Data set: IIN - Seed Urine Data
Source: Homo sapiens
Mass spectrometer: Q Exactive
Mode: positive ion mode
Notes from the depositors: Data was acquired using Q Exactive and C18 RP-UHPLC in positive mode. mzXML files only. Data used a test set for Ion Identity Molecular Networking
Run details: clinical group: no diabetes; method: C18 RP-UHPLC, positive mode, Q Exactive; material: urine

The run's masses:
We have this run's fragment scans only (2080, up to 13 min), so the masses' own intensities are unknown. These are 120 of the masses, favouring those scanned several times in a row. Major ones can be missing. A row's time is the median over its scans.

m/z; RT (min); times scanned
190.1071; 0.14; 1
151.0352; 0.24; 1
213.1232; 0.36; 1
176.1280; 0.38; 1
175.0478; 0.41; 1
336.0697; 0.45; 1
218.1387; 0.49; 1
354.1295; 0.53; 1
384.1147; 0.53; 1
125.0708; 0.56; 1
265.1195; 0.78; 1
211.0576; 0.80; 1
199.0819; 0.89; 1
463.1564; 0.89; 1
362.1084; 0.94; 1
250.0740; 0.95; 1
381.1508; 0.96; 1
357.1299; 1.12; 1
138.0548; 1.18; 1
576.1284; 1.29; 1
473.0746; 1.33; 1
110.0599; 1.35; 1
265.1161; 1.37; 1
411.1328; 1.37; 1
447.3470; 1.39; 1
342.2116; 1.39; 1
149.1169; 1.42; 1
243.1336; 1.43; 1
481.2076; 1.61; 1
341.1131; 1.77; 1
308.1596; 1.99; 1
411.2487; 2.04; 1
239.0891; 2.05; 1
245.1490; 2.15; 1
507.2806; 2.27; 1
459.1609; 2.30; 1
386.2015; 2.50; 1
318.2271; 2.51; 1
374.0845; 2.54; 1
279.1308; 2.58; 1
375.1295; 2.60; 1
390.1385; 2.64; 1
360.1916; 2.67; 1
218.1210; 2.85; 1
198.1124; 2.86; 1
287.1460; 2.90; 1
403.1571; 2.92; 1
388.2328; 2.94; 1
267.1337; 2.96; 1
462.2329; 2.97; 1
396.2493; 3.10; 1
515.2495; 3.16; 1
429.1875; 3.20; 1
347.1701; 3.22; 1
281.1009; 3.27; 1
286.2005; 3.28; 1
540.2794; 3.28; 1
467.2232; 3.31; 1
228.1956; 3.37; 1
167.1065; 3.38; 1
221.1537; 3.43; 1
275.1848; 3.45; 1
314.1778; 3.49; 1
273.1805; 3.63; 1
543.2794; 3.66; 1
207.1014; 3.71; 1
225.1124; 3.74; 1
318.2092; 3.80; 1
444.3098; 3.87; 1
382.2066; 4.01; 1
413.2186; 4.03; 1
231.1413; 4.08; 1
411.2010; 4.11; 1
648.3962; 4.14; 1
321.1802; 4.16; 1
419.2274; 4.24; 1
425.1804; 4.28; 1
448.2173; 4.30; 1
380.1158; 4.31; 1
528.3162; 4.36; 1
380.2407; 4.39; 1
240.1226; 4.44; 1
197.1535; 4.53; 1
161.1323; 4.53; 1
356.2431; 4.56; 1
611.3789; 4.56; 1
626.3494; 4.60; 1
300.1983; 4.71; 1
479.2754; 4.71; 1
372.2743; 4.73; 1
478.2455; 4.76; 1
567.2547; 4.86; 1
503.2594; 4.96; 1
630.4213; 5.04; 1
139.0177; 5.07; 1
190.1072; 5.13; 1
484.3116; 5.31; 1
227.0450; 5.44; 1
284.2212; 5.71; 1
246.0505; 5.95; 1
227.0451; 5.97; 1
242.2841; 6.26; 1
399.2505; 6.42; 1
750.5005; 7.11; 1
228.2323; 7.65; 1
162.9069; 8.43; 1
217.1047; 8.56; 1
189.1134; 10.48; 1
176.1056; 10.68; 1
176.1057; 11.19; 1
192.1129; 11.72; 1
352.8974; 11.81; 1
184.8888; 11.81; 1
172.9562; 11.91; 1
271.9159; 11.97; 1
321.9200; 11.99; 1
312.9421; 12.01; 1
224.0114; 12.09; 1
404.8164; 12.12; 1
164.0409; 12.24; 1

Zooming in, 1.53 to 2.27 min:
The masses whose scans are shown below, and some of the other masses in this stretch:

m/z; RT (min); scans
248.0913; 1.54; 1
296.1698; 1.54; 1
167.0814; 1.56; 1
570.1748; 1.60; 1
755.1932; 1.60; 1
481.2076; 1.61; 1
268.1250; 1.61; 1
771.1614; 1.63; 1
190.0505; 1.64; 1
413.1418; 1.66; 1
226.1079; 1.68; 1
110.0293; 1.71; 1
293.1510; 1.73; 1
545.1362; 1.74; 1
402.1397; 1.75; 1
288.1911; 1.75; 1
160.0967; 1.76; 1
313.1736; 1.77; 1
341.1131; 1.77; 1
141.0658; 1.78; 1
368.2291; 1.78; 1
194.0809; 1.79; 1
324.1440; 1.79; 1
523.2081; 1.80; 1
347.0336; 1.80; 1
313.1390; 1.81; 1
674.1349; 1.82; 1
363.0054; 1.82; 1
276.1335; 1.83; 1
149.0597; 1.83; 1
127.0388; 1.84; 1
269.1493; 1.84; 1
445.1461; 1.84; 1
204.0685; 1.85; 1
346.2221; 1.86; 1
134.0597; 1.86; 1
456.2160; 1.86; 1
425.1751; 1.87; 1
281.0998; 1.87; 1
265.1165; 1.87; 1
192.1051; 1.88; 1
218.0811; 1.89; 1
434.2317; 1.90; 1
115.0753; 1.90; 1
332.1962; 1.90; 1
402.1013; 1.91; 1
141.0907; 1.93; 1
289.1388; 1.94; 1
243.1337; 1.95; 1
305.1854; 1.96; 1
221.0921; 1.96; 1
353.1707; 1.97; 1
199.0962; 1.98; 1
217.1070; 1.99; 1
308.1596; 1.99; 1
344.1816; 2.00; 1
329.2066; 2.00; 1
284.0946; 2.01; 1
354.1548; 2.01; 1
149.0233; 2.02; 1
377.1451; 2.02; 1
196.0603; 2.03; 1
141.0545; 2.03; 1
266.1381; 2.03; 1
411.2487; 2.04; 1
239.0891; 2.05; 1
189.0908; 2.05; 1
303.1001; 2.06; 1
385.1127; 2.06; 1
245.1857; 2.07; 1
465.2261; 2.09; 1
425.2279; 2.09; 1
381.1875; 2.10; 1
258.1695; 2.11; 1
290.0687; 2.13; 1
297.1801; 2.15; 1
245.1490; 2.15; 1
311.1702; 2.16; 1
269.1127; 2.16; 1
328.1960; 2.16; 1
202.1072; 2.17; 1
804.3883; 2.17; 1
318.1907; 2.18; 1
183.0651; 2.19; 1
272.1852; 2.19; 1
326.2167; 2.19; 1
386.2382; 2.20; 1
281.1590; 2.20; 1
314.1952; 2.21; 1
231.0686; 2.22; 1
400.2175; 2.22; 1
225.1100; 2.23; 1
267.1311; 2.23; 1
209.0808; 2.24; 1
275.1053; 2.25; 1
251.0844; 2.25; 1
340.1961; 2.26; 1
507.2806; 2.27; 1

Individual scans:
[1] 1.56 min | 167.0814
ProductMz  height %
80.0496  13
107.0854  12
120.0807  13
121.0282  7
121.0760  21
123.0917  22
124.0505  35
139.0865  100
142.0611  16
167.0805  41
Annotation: C8H11N2O2+; most likely C8H10N2O2 as [M+H]+. No structure assigned.
Peaks:
  m/z 80.0496 C5H6N+ loss of C3H5NO2
  m/z 121.0282 C7H5O2+ loss of CH6N2
  m/z 121.0760 C7H9N2+ loss of CH2O2
  m/z 123.0917 C7H11N2+ loss of CO2
  m/z 139.0865 C7H11N2O+ loss of CO
  m/z 167.0805 precursor

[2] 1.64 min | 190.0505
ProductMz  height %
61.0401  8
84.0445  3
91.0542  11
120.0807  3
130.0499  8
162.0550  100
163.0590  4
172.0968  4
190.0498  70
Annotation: C10H8NO3+; most likely C10H7NO3 as [M+H]+. No structure assigned.
Peaks:
  m/z 91.0542 C7H7+ loss of C3HNO3
  m/z 162.0550 C9H8NO2+ loss of CO
  m/z 190.0498 precursor
Candidates for C10H7NO3 [M+H]+, with the chance of each:
  Kynurenic acid, O=C(O)c1cc(=O)c2ccccc2[nH]1 (0.36)
  8-hydroxy-2-quinolinecarboxylic acid, O=C(O)c1ccc2cccc(O)c2n1 (0.04)
  other (0.60)

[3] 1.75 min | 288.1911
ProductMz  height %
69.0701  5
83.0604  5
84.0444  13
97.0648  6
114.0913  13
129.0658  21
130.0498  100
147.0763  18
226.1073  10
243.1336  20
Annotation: Probably FA 8:1 amide of glutamine, C13H22N2O4, as [M+NH4]+.
Peaks:
  m/z 69.0701 C5H9+
  m/z 83.0604 C4H7N2+
  m/z 84.0444 C4H6NO+
  m/z 97.0648 C6H9O+ loss of C7H17N3O3
  m/z 114.0913 C6H12NO+ loss of C7H14N2O3
  m/z 129.0658 C5H9N2O2+ loss of C8H17NO2
  m/z 130.0498 C5H8NO3+ loss of C8H18N2O
  m/z 147.0763 C5H11N2O3+ loss of C8H15NO
  m/z 243.1336 C11H19N2O4+ loss of C2H7N

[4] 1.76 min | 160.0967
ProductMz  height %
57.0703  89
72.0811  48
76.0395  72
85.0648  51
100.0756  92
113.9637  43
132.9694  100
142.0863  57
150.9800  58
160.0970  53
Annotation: C7H14NO3+; most likely C7H13NO3 as [M+H]+. No structure assigned.
Peaks:
  m/z 57.0703 C4H9+ loss of C3H5NO3
  m/z 72.0811 C4H10N+ loss of C3H4O3
  m/z 76.0395 C2H6NO2+ loss of C5H8O
  m/z 85.0648 C5H9O+ loss of C2H5NO2
  m/z 100.0756 C5H10NO+ loss of C2H4O2
  m/z 142.0863 C7H12NO2+ loss of H2O
  m/z 160.0970 precursor
Candidates for C7H13NO3 [M+H]+, with the chance of each:
  Gly-C5:0, CCCCC(=O)NCC(=O)O (0.04)
  Isovalerylglycine, CC(C)CC(=O)NCC(=O)O (0.04)
  2-methylbutyrylglycine, CCC(C)C(=O)NCC(=O)O (0.03)
  other (0.89)

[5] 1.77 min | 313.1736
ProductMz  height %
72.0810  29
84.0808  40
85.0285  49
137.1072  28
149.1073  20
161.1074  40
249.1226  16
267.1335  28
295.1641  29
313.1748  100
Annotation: Ion formula probably C15H25N2O5+.
Peaks:
  m/z 72.0810 C4H10N+
  m/z 84.0808 C5H10N+
  m/z 85.0285 C4H5O2+
  m/z 137.1072 C8H13N2+ loss of C7H12O5
  m/z 149.1073 C9H13N2+ loss of C6H12O5
  m/z 161.1074 C10H13N2+ loss of C5H12O5
  m/z 249.1226 C13H17N2O3+
  m/z 267.1335 C13H19N2O4+ loss of C2H6O
  m/z 295.1641 C15H23N2O4+ loss of H2O
  m/z 313.1748 precursor
Candidates for C15H24N2O5 [M+H]+, with the chance of each:
  CC(=O)Nc1cc(C)c(C)cc1NCC(O)C(O)C(O)CO (in silico) (0.13)
  other (0.87)

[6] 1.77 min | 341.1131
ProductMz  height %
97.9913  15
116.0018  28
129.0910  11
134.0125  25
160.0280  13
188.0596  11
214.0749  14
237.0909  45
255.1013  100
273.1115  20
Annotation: Reads as metal adduct ion.

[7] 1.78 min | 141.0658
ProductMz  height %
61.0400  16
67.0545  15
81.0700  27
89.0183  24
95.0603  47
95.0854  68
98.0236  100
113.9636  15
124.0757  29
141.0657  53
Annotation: C6H9N2O2+; most likely C6H8N2O2 as [M+H]+. No structure assigned.
Peaks:
  m/z 67.0545 C5H7+ loss of CH2N2O2
  m/z 95.0603 C5H7N2+ loss of CH2O2
  m/z 98.0236 C4H4NO2+ loss of C2H5N
  m/z 141.0657 precursor

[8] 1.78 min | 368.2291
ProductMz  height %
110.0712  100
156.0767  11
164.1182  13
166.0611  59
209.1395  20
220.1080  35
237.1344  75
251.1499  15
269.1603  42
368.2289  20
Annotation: [M+H]+ of C17H29N5O4; a weak lead is CC(C)CC(NC(=O)C(Cc1cnc[nH]1)NC(=O)C(N)C(C)C)C(=O)O or something close to it. Likely class: Polypeptides.
Peaks:
  m/z 110.0712 C5H8N3+
  m/z 156.0767 C6H10N3O2+
  m/z 164.1182 C9H14N3+
  m/z 166.0611 C7H8N3O2+
  m/z 209.1395 C10H17N4O+ loss of C7H13NO3
  m/z 220.1080 C11H14N3O2+ loss of C6H16N2O2
  m/z 237.1344 C11H17N4O2+ loss of C6H13NO2
  m/z 251.1499 C12H19N4O2+ loss of C5H11NO2
  m/z 269.1603 C12H21N4O3+ loss of C5H9NO
  m/z 368.2289 precursor
Candidates for C17H29N5O4 [M+H]+, with the chance of each:
  CCC(C)C(NC(=O)C(Cc1cnc[nH]1)NC(=O)C(N)C(C)C)C(=O)O (0.12)
  CC(C)CC(NC(=O)C(Cc1cnc[nH]1)NC(=O)C(N)C(C)C)C(=O)O (0.12)
  other (0.76)

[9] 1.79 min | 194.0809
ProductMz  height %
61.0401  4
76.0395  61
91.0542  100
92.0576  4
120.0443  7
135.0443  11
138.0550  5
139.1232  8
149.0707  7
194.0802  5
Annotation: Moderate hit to Phenylacetylglycine, O=C(O)CNC(=O)Cc1ccccc1; C10H11NO3 as [M+H]+. The formula is firmer than the structure. Belongs to Organic acids and derivatives > Carboxylic acids and derivatives.
Peaks:
  m/z 76.0395 C2H6NO2+ loss of C8H6O
  m/z 91.0542 C7H7+ loss of C3H5NO3
  m/z 135.0443 C8H7O2+ loss of C2H5NO
  m/z 194.0802 precursor

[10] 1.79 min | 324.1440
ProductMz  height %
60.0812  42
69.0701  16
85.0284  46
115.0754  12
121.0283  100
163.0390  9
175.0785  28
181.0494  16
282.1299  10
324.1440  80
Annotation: Ion formula probably C16H22NO6+.
Peaks:
  m/z 60.0812 C3H10N+
  m/z 69.0701 C5H9+
  m/z 85.0284 C4H5O2+
  m/z 115.0754 C6H11O2+
  m/z 121.0283 C7H5O2+
  m/z 163.0390 C9H7O3+ loss of C7H15NO3
  m/z 181.0494 C9H9O4+ loss of C7H13NO2
  m/z 324.1440 precursor

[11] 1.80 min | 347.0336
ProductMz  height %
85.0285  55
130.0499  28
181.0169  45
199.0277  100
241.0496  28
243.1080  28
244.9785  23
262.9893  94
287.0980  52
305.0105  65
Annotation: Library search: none. Formula: undetermined. Small ions: 130.0499 C5H8NO3+, 85.0285 C4H5O2+.

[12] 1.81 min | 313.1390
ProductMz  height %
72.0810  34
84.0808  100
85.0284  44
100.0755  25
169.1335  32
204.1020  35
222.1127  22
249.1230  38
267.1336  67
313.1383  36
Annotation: Ion formula probably C14H21N2O6+. This scan alone may not settle the call.
Peaks:
  m/z 72.0810 C4H10N+
  m/z 84.0808 C5H10N+
  m/z 85.0284 C4H5O2+
  m/z 100.0755 C5H10NO+
  m/z 169.1335 C9H17N2O+ loss of C5H4O5
  m/z 204.1020 C12H14NO2+ loss of C2H7NO4
  m/z 222.1127 C12H16NO3+ loss of C2H5NO3
  m/z 249.1230 C13H17N2O3+ loss of CH2O2 + H2O
  m/z 267.1336 C13H19N2O4+ loss of CH2O2
  m/z 313.1383 precursor

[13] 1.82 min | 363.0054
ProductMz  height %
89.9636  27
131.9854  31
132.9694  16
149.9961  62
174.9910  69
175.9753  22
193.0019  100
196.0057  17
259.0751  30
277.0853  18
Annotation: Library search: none. Formula: undetermined.

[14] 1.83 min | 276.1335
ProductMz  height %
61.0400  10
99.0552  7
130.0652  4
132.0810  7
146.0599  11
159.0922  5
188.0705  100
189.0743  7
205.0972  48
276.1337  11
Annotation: [M+H]+ of C14H17N3O3; probably Alanyl-tryptophan, CC(N)C(=O)NC(Cc1c[nH]c2ccccc12)C(=O)O or a near isomer. Likely class: Carboxylic acids and derivatives.
Peaks:
  m/z 99.0552 C4H7N2O+ loss of C10H11NO2
  m/z 130.0652 C9H8N+ loss of C5H10N2O3
  m/z 132.0810 C9H10N+ loss of C5H8N2O3
  m/z 146.0599 C9H8NO+ loss of C5H10N2O2
  m/z 159.0922 C10H11N2+ loss of C4H7NO3
  m/z 188.0705 C11H10NO2+ loss of C3H8N2O
  m/z 205.0972 C11H13N2O2+ loss of C3H5NO
  m/z 276.1337 precursor

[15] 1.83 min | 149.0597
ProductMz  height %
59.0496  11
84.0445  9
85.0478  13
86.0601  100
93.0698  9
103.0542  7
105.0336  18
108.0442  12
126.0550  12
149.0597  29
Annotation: Composition C9H9O2+; not identified further. Some main peaks are unassigned, so the spectrum may be mixed.

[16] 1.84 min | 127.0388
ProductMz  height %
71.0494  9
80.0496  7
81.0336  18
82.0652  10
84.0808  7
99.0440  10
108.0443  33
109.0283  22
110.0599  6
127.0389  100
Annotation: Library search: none. Formula: undetermined. Losses from the precursor: H2O to 109.0283, CO to 99.0440, CH2O2 to 81.0336. Small ions: 109.0283 C6H5O2+, 99.0440 C5H7O2+, 81.0336 C5H5O+, 71.0494 C4H7O+.

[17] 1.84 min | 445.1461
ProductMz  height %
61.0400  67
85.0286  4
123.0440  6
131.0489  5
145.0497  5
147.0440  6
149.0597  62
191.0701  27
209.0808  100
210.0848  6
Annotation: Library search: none. Ranked ion formulas (unconfirmed): C18H25N2O11+, score 0.15. Small ions: 145.0497 C6H9O4+, 123.0440 C7H7O2+.

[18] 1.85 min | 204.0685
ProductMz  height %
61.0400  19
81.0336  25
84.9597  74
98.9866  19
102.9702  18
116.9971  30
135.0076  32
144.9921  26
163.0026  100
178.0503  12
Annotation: Composition C8H14NO3S+; not identified further. This scan alone may not settle the call. Some main peaks are unassigned, so the spectrum may be mixed.

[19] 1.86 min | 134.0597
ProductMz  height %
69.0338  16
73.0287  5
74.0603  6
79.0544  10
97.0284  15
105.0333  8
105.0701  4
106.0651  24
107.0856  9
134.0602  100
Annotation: C8H8NO+; most likely C8H7NO as [M+H]+. No structure assigned.
Peaks:
  m/z 69.0338 C4H5O+ loss of C4H3N
  m/z 79.0544 C6H7+ loss of C2HNO
  m/z 105.0333 C7H5O+ loss of CH3N
  m/z 106.0651 C7H8N+ loss of CO
  m/z 134.0602 precursor
Candidates for C8H7NO [M+H]+, with the chance of each:
  2-Oxindole, O=C1Cc2ccccc2N1 (0.19)
  3-hydroxyindole, Oc1c[nH]c2ccccc12 (0.13)
  Mandelonitrile, N#CC(O)c1ccccc1 (0.07)
  5-hydroxyindole, Oc1ccc2[nH]ccc2c1 (0.03)
  other (0.58)

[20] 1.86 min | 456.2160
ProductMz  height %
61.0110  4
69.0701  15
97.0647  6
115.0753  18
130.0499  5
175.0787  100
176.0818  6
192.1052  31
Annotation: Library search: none. Ranked ion formulas (unconfirmed): C21H34N3O6S+, score 0.61. The first would be C21H33N3O6S as [M+H]+. Under C21H34N3O6S+: fragment formulas: 192.1052 C8H18NO2S+, 175.0787 C8H15O2S+, 130.0499 C5H8NO3+, 115.0753 C6H11O2+, 97.0647 C6H9O+, 69.0701 C5H9+, 61.0110 C2H5S+.

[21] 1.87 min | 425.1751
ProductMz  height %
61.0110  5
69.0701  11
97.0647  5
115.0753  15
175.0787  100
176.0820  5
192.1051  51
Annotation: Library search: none. Formula: undetermined. Small ions: 115.0753 C6H11O2+, 69.0701 C5H9+.

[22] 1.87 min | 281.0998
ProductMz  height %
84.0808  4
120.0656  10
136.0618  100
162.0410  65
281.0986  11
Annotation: Tentatively 3-hydroxy-2-(7H-purin-6-ylcarbamoylamino)butanoic acid, CC(O)C(NC(=O)Nc1ncnc2nc[nH]c12)C(=O)O (C10H12N6O4, [M+H]+).
Peaks:
  m/z 120.0656 C4H10NO3+ loss of C6H3N5O
  m/z 136.0618 C5H6N5+ loss of C5H7NO4
  m/z 162.0410 C6H4N5O+ loss of C4H9NO3
  m/z 281.0986 precursor
Candidates for C10H12N6O4 [M+H]+, with the chance of each:
  3-hydroxy-2-(7H-purin-6-ylcarbamoylamino)butanoic acid, CC(O)C(NC(=O)Nc1ncnc2nc[nH]c12)C(=O)O (0.66)
  other (0.34)

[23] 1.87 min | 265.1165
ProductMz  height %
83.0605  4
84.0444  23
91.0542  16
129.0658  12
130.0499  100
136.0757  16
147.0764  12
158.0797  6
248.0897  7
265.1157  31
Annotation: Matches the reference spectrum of Phenylacetylglutamine. Formula C13H16N2O4, ion [M+H]+, structure C(=O)(Cc1ccccc1)NC(CCC(N)=O)C(=O)O. Belongs to Organic acids and derivatives > Carboxylic acids and derivatives.
Peaks:
  m/z 83.0605 C4H7N2+ loss of C9H10O4
  m/z 84.0444 C4H6NO+ loss of C9H11NO3
  m/z 91.0542 C7H7+ benzyl/tropylium
  m/z 129.0658 C5H9N2O2+ loss of C8H8O2
  m/z 130.0499 C5H8NO3+ (*C(CCC(N)=O)C(=O)O)
  m/z 136.0757 C8H10NO+ (*NC(=O)Cc1ccccc1)
  m/z 147.0764 C5H11N2O3+ (*NC(CCC(N)=O)C(=O)O)
  m/z 265.1157 precursor

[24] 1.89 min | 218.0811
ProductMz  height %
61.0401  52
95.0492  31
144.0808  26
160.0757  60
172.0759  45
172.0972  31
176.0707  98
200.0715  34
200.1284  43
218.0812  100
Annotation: Composition C12H12NO3+; not identified further.
Peaks:
  m/z 95.0492 C6H7O+ loss of C6H5NO2
  m/z 144.0808 C10H10N+ loss of C2H2O3
  m/z 160.0757 C10H10NO+ loss of C2H2O2
  m/z 172.0759 C11H10NO+ loss of CH2O2
  m/z 176.0707 C10H10NO2+ loss of C2H2O
  m/z 200.0715 C12H10NO2+ loss of H2O
  m/z 218.0812 precursor

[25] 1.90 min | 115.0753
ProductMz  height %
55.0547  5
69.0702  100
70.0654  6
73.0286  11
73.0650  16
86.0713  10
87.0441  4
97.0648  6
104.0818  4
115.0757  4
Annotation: Composition C6H11O2+; not identified further. Likely class: Lactones. Possibly formed in the source.
Peaks:
  m/z 55.0547 C4H7+ loss of C2H4O2
  m/z 69.0702 C5H9+ loss of CH2O2
  m/z 73.0286 C3H5O2+ loss of C3H6
  m/z 73.0650 C4H9O+ loss of C2H2O
  m/z 97.0648 C6H9O+ loss of H2O
  m/z 115.0757 precursor

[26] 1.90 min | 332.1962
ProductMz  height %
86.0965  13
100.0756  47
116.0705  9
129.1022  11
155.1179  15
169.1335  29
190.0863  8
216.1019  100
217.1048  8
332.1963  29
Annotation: C18H26N3O3+; most likely C18H25N3O3 as [M+H]+. No structure assigned.
Peaks:
  m/z 86.0965 C5H12N+
  m/z 100.0756 C5H10NO+
  m/z 116.0705 C5H10NO2+
  m/z 129.1022 C6H13N2O+
  m/z 155.1179 C8H15N2O+ loss of C10H11NO2
  m/z 169.1335 C9H17N2O+ loss of C9H9NO2
  m/z 190.0863 C11H12NO2+ loss of C7H14N2O
  m/z 216.1019 C13H14NO2+ loss of C5H12N2O
  m/z 332.1963 precursor

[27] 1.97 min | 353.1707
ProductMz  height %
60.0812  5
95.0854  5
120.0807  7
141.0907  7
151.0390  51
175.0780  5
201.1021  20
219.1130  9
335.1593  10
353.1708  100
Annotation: C17H25N2O6+ fits the precursor's mass; [M+H]+ of C17H24N2O6. Structure not assigned.
Peaks:
  m/z 60.0812 C3H10N+
  m/z 95.0854 C7H11+
  m/z 120.0807 C8H10N+
  m/z 141.0907 C8H13O2+
  m/z 151.0390 C8H7O3+
  m/z 201.1021 C12H13N2O+ loss of C5H12O5
  m/z 219.1130 C12H15N2O2+ loss of C5H10O4
  m/z 335.1593 C17H23N2O5+ loss of H2O
  m/z 353.1708 precursor

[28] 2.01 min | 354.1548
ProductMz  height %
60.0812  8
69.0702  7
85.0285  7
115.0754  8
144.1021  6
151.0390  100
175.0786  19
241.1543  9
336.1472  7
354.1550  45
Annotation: Composition C17H24NO7+; not identified further.
Peaks:
  m/z 60.0812 C3H10N+
  m/z 69.0702 C5H9+
  m/z 85.0285 C4H5O2+
  m/z 115.0754 C6H11O2+
  m/z 144.1021 C7H14NO2+
  m/z 151.0390 C8H7O3+
  m/z 354.1550 precursor

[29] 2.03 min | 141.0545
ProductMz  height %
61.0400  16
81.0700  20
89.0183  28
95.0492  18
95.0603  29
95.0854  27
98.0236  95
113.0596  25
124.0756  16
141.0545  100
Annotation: Ion formula probably C7H9O3+. Some main peaks are unassigned, so the spectrum may be mixed.

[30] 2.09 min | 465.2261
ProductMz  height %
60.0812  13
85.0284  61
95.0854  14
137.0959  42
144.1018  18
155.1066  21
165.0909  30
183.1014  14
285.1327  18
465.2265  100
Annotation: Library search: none. Ranked ion formulas (unconfirmed): C20H37N2O8S+, score 0.59. Under C20H37N2O8S+: assigned product ions: 285.1327 C14H21O6+, 183.1014 C10H15O3+, 165.0909 C10H13O2+, 155.1066 C9H15O2+, 144.1018 C7H14NO2+, 137.0959 C9H13O+, 95.0854 C7H11+, 85.0284 C4H5O2+, 60.0812 C3H10N+.

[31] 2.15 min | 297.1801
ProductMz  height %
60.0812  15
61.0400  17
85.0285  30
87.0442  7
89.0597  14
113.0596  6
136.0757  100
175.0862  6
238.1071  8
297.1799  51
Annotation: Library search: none. Ranked ion formulas (unconfirmed): C15H25N2O4+, score 0.55. The first would be C15H24N2O4 as [M+H]+. Under C15H25N2O4+: fragment formulas: 238.1071 C12H16NO4+, 136.0757 C8H10NO+, 113.0596 C6H9O2+, 87.0442 C4H7O2+, 85.0285 C4H5O2+, 60.0812 C3H10N+.

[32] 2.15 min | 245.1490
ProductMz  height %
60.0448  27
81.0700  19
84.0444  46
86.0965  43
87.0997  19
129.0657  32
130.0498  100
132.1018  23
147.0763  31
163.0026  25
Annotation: Tentatively isocaproylglutamine, CC(C)CCC(=O)NC(CCC(N)=O)C(=O)O (C11H20N2O4, [M+H]+). Likely class: Carboxylic acids and derivatives.
Peaks:
  m/z 60.0448 C2H6NO+ loss of C9H15NO3
  m/z 81.0700 C6H9+ loss of C5H12N2O4
  m/z 84.0444 C4H6NO+ loss of C7H15NO3
  m/z 86.0965 C5H12N+ loss of C6H9NO4
  m/z 129.0657 C5H9N2O2+ loss of C6H12O2
  m/z 130.0498 C5H8NO3+ loss of C6H13NO
  m/z 132.1018 C6H14NO2+ loss of C5H7NO2
  m/z 147.0763 C5H11N2O3+ loss of C6H10O
Candidates for C11H20N2O4 [M+H]+, with the chance of each:
  isocaproylglutamine, CC(C)CCC(=O)NC(CCC(N)=O)C(=O)O (0.59)
  hexanoylglutamine, CCCCCC(=O)NC(CCC(N)=O)C(=O)O (0.17)
  other (0.24)

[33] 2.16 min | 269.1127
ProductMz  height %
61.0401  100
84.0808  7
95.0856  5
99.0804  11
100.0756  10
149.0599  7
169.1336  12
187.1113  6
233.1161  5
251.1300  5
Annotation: Ion formula probably C12H17N2O5+. This ion alone may not settle the call.
Peaks:
  m/z 84.0808 C5H10N+ loss of C7H7NO5
  m/z 95.0856 C7H11+ loss of C5H6N2O5
  m/z 99.0804 C6H11O+ loss of C6H6N2O4
  m/z 100.0756 C5H10NO+ loss of C7H7NO4
  m/z 149.0599 C9H9O2+ loss of C3H8N2O3
  m/z 169.1336 C9H17N2O+ loss of C3O4

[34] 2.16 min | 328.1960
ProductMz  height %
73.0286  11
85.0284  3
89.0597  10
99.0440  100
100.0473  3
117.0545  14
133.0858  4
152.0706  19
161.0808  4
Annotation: Tentatively O=C(O)CCOCCOCCOCCOCCOCCO (C13H26O8, [M+NH4]+). Likely class: Carboxylic acids and derivatives.
Peaks:
  m/z 73.0286 C3H5O2+
  m/z 89.0597 C4H9O2+
  m/z 99.0440 C5H7O2+
  m/z 117.0545 C5H9O3+
  m/z 152.0706 C8H10NO2+
  m/z 161.0808 C7H13O4+
Candidates for C13H26O8 [M+NH4]+, with the chance of each:
  O=C(O)CCOCCOCCOCCOCCOCCO (0.57)
  other (0.43)

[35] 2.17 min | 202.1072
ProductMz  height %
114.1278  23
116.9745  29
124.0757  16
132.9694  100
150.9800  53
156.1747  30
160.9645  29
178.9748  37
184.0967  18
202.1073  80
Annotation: Ion formula probably C9H16NO4+. This ion alone may not settle the call. Some main peaks are unassigned, so the spectrum may be mixed.

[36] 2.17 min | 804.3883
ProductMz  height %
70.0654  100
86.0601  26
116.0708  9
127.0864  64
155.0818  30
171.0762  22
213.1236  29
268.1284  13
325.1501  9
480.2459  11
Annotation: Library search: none. Formula: undetermined. Small ions: 171.0762 C7H11N2O3+, 155.0818 C7H11N2O2+, 127.0864 C6H11N2O+, 116.0708 C5H10NO2+, 86.0601 C4H8NO+, 70.0654 C4H8N+. Possible markers: 70.0654 (proline immonium).

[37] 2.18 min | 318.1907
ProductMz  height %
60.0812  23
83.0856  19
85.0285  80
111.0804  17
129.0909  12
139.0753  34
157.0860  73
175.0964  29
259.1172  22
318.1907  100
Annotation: Tentatively the lipid CAR 8:1;O2 (C15H27NO6, [M+H]+).
Peaks:
  m/z 60.0812 C3H10N+
  m/z 83.0856 C6H11+
  m/z 85.0285 C4H5O2+
  m/z 111.0804 C7H11O+
  m/z 129.0909 C7H13O2+ loss of C8H15NO4
  m/z 139.0753 C8H11O2+ loss of C7H17NO4
  m/z 157.0860 C8H13O3+ loss of C7H15NO3
  m/z 175.0964 C8H15O4+ loss of C7H13NO2
  m/z 259.1172 C12H19O6+ loss of C3H9N
  m/z 318.1907 precursor

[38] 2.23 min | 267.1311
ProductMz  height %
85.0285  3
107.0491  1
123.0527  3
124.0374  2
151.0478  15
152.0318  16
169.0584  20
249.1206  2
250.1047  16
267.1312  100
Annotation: Elutes with scan 32, and together they fit one molecule, C11H20N2O4, as [M+H]+ there and [M+Na]+ here. From this scan alone: [M+Na]+ of C11H20N2O4; probably hexanoylglutamine, CCCCCC(=O)NC(CCC(N)=O)C(=O)O or a near isomer. Likely class: Carboxylic acids and derivatives.
Peaks:
  m/z 85.0285 C4H5O2+ loss of C7H15N2NaO2
  m/z 107.0491 C7H7O+
  m/z 123.0527 C4H8N2NaO+ loss of C7H12O3
  m/z 124.0374 C4H7NNaO2+ loss of C7H13NO2
  m/z 151.0478 C5H8N2NaO2+ loss of C6H12O2
  m/z 152.0318 C5H7NNaO3+ loss of C6H13NO
  m/z 169.0584 C5H10N2NaO3+ loss of C6H10O
  m/z 249.1206 C11H18N2NaO3+ loss of H2O
  m/z 250.1047 C11H17NNaO4+ loss of NH3
  m/z 267.1312 precursor
Candidates for C11H20N2O4 [M+Na]+, with the chance of each:
  hexanoylglutamine, CCCCCC(=O)NC(CCC(N)=O)C(=O)O (0.36)
  isocaproylglutamine, CC(C)CCC(=O)NC(CCC(N)=O)C(=O)O (0.07)
  other (0.57)

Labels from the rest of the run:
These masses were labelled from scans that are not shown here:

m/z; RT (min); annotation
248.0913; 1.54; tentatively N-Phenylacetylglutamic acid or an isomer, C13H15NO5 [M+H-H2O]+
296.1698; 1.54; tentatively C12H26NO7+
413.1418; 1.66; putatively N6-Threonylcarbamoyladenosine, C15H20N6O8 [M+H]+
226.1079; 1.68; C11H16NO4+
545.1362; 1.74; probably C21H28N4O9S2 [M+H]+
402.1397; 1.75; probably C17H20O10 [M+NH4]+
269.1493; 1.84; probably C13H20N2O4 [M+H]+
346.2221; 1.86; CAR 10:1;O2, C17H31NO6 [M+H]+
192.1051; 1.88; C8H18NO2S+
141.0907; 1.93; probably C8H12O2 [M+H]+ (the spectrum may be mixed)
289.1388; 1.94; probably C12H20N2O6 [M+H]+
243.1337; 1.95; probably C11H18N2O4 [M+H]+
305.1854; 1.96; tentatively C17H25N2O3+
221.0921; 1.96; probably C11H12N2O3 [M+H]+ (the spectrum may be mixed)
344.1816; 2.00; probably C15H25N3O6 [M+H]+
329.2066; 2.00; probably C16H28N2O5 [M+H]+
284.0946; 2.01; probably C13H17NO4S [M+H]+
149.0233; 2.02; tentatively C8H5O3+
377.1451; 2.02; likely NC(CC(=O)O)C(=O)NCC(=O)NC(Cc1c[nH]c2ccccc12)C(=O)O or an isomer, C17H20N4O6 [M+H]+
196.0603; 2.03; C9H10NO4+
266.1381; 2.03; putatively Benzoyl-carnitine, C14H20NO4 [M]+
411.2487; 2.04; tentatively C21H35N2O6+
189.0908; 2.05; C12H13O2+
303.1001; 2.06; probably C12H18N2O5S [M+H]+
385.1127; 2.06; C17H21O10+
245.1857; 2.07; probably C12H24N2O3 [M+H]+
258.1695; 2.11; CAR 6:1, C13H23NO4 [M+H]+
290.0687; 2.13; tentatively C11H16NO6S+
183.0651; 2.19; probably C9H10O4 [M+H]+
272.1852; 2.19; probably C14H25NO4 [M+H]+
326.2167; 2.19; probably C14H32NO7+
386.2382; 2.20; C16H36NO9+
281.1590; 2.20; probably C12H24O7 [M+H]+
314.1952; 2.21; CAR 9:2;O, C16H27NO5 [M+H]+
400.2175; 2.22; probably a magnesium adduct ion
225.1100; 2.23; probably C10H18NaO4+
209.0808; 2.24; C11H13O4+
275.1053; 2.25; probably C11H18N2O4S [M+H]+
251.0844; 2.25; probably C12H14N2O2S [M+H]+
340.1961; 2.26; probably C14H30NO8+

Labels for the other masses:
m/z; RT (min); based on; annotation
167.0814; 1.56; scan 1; probably C8H10N2O2 [M+H]+
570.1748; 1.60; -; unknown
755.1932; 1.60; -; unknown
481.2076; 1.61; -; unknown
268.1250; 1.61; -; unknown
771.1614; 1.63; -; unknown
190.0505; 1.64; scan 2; probably C10H7NO3 [M+H]+
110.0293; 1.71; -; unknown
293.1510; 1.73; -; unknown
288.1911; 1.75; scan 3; likely FA 8:1 amide of glutamine, C13H22N2O4 [M+NH4]+
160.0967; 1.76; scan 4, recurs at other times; probably C7H13NO3 [M+H]+ (perhaps background, or a peak's tail)
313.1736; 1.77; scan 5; tentatively C15H25N2O5+
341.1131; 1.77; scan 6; probably a metal adduct ion
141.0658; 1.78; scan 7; probably C6H8N2O2 [M+H]+
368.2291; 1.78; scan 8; tentatively CC(C)CC(NC(=O)C(Cc1cnc[nH]1)NC(=O)C(N)C(C)C)C(=O)O or an isomer, C17H29N5O4 [M+H]+
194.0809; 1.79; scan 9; tentatively Phenylacetylglycine or an isomer, C10H11NO3 [M+H]+
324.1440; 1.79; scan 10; tentatively C16H22NO6+
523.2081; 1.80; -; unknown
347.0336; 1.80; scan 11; unknown
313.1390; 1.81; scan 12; tentatively C14H21N2O6+
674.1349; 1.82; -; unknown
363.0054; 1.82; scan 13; unknown
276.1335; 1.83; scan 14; likely Alanyl-tryptophan or an isomer, C14H17N3O3 [M+H]+
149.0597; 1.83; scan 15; probably C9H9O2+ (the spectrum may be mixed)
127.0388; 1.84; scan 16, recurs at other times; unknown (perhaps background, or a peak's tail)
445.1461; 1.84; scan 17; unknown
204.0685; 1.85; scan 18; probably C8H14NO3S+ (the spectrum may be mixed)
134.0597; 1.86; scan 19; probably C8H7NO [M+H]+
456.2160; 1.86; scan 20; unknown
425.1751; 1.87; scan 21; unknown
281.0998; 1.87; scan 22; tentatively 3-hydroxy-2-(7H-purin-6-ylcarbamoylamino)butanoic acid, C10H12N6O4 [M+H]+
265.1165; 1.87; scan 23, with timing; putatively Phenylacetylglutamine, C13H16N2O4 [M+H]+, though it may just be [M+Na]+ of the molecule that gives 243.1337 (C11H18N2O4)
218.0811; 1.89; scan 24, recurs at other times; C12H12NO3+ (perhaps background, or a peak's tail)
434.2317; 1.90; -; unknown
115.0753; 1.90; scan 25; C6H11O2+
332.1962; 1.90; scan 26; probably C18H25N3O3 [M+H]+
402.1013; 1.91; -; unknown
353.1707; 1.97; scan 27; probably C17H24N2O6 [M+H]+
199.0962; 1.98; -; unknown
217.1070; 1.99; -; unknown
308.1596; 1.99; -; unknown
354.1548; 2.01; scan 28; C17H24NO7+
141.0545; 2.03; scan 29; tentatively C7H9O3+ (the spectrum may be mixed)
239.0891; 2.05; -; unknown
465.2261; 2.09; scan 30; unknown
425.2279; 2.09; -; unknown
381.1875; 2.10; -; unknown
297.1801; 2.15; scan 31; unknown
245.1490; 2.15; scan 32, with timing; tentatively isocaproylglutamine, C11H20N2O4 [M+H]+, though it may just be [M+H]+ of the molecule that gives 267.1311 (likely hexanoylglutamine or an isomer)
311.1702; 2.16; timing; probably [M+H]+ of the molecule that gives 328.1960 (tentatively O=C(O)CCOCCOCCOCCOCCOCCO), usually a lab contaminant
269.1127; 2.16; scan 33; tentatively C12H17N2O5+
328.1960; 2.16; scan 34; tentatively O=C(O)CCOCCOCCOCCOCCOCCO, C13H26O8 [M+NH4]+, usually a lab contaminant
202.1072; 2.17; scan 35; tentatively C9H16NO4+ (the spectrum may be mixed)
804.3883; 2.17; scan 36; unknown
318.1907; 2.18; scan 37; tentatively CAR 8:1;O2, C15H27NO6 [M+H]+
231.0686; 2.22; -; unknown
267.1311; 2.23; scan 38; likely hexanoylglutamine or an isomer, C11H20N2O4 [M+Na]+
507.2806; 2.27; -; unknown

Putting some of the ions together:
- At 2.16 min, 2 masses probably come from one molecule, tentatively O=C(O)CCOCCOCCOCCOCCOCCO (C13H26O8), usually a lab contaminant: 328.1960 [M+NH4]+ and 311.1702 [M+H]+.